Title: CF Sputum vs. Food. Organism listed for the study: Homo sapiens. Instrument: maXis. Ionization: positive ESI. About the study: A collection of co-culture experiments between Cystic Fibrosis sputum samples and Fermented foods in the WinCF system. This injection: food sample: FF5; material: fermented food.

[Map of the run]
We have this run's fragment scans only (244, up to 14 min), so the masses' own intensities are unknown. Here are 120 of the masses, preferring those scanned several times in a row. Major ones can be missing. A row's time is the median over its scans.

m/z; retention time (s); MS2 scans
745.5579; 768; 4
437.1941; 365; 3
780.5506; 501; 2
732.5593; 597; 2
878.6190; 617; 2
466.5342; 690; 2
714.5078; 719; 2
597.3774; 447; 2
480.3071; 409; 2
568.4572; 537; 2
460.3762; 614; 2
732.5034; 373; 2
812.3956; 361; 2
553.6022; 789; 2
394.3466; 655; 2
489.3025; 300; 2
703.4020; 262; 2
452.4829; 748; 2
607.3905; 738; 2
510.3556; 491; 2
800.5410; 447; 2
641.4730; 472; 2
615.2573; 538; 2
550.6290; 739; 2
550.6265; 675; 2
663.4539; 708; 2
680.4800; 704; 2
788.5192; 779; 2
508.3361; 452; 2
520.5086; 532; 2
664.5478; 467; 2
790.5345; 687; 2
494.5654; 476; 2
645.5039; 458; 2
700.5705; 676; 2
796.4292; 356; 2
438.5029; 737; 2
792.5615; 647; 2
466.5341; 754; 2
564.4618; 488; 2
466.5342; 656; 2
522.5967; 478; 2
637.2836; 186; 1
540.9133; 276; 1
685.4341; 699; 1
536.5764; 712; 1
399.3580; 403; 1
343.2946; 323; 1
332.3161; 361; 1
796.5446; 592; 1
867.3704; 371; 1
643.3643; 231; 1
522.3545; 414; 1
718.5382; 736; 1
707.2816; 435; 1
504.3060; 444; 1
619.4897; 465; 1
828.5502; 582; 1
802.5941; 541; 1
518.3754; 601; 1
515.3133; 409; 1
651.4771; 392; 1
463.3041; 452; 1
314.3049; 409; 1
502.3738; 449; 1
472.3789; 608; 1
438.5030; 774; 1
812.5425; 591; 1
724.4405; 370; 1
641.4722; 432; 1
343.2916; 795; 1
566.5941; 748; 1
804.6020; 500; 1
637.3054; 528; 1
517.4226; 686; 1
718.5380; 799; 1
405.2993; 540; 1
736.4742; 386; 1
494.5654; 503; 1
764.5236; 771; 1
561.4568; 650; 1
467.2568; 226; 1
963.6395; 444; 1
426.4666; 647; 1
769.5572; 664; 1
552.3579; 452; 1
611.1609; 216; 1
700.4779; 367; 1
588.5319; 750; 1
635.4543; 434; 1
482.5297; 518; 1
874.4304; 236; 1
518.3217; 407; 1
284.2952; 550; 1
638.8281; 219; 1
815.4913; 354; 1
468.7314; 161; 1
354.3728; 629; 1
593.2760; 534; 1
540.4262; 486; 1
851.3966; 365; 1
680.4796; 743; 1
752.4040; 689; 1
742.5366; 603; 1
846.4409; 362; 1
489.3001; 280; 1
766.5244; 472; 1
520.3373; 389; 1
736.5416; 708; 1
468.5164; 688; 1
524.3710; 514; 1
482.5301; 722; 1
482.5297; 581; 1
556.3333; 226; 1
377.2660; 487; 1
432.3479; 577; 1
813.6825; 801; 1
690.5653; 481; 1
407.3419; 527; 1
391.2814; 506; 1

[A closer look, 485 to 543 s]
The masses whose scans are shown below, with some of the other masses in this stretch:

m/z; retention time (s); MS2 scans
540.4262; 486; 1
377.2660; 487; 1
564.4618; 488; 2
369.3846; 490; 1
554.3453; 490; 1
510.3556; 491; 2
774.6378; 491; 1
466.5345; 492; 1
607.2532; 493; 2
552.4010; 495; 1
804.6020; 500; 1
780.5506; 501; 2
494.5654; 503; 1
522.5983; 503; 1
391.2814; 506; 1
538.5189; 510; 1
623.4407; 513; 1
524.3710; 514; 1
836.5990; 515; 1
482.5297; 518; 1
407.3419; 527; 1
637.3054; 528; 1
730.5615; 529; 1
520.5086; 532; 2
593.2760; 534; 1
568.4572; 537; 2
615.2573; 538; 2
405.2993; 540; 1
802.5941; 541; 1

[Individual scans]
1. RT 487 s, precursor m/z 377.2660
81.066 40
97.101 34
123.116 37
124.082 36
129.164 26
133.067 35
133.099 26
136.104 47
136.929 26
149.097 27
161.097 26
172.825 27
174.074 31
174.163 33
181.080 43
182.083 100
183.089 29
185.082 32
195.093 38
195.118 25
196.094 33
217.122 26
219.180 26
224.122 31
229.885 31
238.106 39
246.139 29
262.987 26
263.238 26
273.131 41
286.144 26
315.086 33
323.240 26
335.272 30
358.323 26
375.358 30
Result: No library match. No confident formula. Fragments with one fitting formula: 129.164 C9H21+, 97.101 C7H13+.

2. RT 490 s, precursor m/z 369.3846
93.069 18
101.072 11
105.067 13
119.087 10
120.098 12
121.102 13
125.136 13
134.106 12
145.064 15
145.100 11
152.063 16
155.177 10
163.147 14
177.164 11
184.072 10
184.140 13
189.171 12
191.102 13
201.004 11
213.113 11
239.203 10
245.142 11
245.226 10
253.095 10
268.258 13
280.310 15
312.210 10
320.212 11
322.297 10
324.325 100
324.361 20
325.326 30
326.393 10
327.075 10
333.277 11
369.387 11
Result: Ion formula probably C23H49N2O+. A better scan would help confirm this.

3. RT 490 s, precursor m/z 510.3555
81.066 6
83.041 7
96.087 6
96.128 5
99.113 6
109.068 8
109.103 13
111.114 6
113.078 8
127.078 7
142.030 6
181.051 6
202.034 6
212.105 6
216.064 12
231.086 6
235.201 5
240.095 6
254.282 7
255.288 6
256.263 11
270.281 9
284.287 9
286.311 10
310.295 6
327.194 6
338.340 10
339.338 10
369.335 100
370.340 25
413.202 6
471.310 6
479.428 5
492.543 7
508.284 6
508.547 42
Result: LPE 20:0, C25H52NO7P, [M+H]+; lysophosphatidylethanolamine by its class-specific fragments.
Peaks:
369.335 C23H45O3+
327.194 C14H32O6P+
286.311 C18H40NO+
256.263 C16H34NO+
216.064 C5H15NO6P+
212.105 C7H19NO4P+
181.051 C9H9O4+

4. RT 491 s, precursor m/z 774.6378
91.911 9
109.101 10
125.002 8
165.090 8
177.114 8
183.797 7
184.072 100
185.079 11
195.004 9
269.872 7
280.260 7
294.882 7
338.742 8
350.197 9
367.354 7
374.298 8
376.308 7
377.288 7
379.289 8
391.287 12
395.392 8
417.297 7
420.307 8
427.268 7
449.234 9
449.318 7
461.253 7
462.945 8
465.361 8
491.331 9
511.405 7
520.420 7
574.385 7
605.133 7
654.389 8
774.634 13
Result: Ion formula probably C44H89NO7P+.

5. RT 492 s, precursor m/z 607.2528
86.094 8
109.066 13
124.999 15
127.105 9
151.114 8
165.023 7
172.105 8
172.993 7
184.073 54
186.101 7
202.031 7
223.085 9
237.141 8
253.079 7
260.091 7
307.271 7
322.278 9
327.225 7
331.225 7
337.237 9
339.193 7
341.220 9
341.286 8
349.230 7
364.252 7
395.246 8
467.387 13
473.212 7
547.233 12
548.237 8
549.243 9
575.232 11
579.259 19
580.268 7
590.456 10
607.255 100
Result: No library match. No confident formula. Mass differences fit CO to 579.259, C2H4O2 to 547.233.

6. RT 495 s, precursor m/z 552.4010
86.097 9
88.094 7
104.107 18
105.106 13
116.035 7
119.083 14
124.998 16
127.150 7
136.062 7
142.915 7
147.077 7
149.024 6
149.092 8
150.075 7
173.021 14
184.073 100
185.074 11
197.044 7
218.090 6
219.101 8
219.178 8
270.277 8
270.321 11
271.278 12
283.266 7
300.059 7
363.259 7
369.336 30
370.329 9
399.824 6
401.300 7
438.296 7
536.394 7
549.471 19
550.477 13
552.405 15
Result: Fragments are those of a lysophosphatidylcholine. Mass fits LPC 20:0, C28H58NO7P, as [M+H]+.
Peaks:
552.405 C28H59NO7P+ (precursor)
438.296 C21H45NO6P+
369.336 C23H45O3+
219.101 C13H15O3+
173.021 C3H10O6P+
149.024 C8H5O3+
116.035 C4H6NO3+
104.107 C5H14NO+
86.097 C5H12N+

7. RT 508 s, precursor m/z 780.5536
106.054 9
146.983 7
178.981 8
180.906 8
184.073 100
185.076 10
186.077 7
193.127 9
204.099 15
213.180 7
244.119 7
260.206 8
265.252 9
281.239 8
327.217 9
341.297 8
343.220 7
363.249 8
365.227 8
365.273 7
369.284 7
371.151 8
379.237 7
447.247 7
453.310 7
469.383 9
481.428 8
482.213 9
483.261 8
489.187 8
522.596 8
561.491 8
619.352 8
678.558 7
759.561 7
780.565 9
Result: Likely the lipid PC 36:5 (C44H78NO8P, [M+H]+).
Peaks:
678.558 C41H77NO4P+
561.491 C36H65O4+
481.428 C30H57O4+
469.383 C28H54O3P+
365.227 C28H29+
327.217 C18H31O5+
265.252 C18H33O+
244.119 C11H18NO5+

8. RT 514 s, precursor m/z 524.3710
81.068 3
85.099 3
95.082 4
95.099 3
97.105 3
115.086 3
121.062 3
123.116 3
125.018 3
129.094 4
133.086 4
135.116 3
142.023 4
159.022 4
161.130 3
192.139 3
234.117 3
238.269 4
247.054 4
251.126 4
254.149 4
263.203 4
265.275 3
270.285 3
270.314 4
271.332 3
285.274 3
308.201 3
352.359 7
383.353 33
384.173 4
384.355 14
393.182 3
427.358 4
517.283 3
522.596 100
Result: [M+H]+ of LPE 21:0, C26H54NO7P (rule-based lipid annotation). The spectrum gives chain length, not branching or attachment site.
Peaks:
383.353 C24H47O3+
352.359 C23H46NO+

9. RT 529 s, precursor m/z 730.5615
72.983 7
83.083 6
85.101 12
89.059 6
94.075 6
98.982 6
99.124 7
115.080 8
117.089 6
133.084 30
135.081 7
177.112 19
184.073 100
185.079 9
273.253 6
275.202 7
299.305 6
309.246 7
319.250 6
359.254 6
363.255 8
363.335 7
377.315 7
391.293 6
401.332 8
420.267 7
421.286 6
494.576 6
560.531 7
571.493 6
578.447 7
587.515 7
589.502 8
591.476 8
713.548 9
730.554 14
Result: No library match. No confident formula. Fragments with one fitting formula: 135.081 C9H11O+, 89.059 C4H9O2+, 85.101 C6H13+.

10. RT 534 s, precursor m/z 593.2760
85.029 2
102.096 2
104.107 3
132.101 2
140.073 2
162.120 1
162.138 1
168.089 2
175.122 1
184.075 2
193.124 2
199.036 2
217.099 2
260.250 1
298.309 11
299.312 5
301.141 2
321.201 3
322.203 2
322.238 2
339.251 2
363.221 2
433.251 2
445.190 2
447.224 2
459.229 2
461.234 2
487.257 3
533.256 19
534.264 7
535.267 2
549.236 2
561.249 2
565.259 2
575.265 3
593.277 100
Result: Ion formula probably C35H37N4O5+.
Peaks:
593.277 C35H37N4O5+ (precursor)
575.265 C35H35N4O4+ loss of H2O
565.259 C34H35N3O5+•
561.249 C34H33N4O4+ loss of CH4O
533.256 C33H33N4O3+ loss of C2H4O2
461.234 C30H29N4O+
459.229 C28H31N2O4+
433.251 C27H33N2O3+
322.203 C18H28NO4+
199.036 C7H7N2O5+
132.101 C6H14NO2+
104.107 C5H14NO+
85.029 C4H5O2+

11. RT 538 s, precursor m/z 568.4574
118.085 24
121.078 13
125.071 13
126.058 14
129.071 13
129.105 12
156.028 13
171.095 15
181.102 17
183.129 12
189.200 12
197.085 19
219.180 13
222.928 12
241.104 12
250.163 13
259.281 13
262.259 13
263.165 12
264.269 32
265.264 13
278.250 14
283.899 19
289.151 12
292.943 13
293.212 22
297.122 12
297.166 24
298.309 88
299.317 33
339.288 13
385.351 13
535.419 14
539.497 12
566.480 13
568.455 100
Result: Ion formula probably C33H62NO6+. A better scan would help confirm this.

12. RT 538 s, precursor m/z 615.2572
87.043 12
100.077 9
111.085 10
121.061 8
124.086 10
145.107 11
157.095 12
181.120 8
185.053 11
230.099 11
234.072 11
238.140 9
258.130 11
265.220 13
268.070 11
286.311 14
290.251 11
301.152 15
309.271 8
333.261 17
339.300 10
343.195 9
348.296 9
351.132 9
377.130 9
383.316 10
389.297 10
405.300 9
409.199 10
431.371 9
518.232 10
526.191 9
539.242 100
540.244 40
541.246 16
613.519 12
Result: Ion formula probably C35H36N4NaO5+. Another ion of the same compound would help confirm this.
Peaks:
351.132 C18H20N2NaO4+
268.070 C12H11N3NaO3+
238.140 C8H20N3O5+
234.072 C8H11N4NaO3+•
185.053 C5H10N2NaO4+
181.120 C9H18NaO2+
157.095 C5H14N2NaO2+
124.086 C6H10N3+
121.061 C3H9N2O3+

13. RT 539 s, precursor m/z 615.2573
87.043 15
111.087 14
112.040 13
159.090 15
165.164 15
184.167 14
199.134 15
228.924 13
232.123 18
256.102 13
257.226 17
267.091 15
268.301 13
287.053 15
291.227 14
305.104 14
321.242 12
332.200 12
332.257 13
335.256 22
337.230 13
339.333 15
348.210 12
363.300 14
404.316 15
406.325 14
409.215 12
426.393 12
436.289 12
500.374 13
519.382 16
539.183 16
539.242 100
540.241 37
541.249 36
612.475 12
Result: Ion formula probably C35H36N4NaO5+. Another ion of the same compound would help confirm this.
Peaks:
541.249 C34H34N2NaO3+ loss of CH2N2O2
540.241 C34H33N2NaO3+•
539.242 C33H32N4NaO2+ loss of C2H4O3
348.210 C24H28O2+•
337.230 C22H29N2O+
305.104 C17H13N4O2+
267.091 C17H12N2Na+
257.226 C19H29+
199.134 C11H19O3+
165.164 C12H21+
159.090 C8H12N2Na+
112.040 C5H6NO2+

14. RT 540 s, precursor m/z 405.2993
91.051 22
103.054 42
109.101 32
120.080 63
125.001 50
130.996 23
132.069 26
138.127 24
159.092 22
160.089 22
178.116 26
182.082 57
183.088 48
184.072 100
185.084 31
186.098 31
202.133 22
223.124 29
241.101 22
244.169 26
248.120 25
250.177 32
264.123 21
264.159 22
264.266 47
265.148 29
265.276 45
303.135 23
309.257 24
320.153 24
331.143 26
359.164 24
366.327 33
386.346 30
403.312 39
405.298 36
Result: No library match. No confident formula. Fragments with one fitting formula: 159.092 C10H11N2+, 138.127 C9H16N+, 109.101 C8H13+, 103.054 C8H7+. Possible markers: 159.092 (tryptophan immonium).

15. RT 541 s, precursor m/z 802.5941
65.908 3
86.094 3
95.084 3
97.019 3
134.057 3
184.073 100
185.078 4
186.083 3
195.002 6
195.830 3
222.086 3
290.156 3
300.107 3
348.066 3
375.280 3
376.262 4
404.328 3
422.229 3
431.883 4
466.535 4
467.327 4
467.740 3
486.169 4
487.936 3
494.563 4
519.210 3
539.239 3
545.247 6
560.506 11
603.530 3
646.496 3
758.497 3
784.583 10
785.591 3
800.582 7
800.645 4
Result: Likely the lipid PC 36:2;O (C44H84NO9P, [M+H]+).
Peaks:
784.583 C44H83NO8P+ loss of H2O
560.506 C36H66NO3+
466.535 C32H68N+

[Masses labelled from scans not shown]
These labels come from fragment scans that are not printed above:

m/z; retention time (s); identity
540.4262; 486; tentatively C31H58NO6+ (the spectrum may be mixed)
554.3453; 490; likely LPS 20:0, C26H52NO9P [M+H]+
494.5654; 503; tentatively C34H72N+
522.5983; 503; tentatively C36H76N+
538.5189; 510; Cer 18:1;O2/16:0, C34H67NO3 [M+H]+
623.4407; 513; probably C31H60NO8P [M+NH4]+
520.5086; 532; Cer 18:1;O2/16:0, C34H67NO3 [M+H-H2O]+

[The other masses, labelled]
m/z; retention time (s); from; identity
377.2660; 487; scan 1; unknown
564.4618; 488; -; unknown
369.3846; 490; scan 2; tentatively C23H49N2O+
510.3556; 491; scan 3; LPE 20:0, C25H52NO7P [M+H]+
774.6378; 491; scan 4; tentatively C44H89NO7P+
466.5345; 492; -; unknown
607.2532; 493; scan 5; unknown
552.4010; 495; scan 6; LPC 20:0, C28H58NO7P [M+H]+
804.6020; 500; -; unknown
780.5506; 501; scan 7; likely PC 36:5, C44H78NO8P [M+H]+
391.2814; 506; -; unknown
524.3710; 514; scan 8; LPE 21:0, C26H54NO7P [M+H]+
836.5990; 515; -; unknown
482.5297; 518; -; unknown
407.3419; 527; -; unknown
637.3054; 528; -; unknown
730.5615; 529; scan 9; unknown
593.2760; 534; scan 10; tentatively C35H37N4O5+
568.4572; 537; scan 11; tentatively C33H62NO6+
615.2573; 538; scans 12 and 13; tentatively C35H36N4NaO5+
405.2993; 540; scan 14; unknown
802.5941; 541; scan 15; likely PC 36:2;O, C44H84NO9P [M+H]+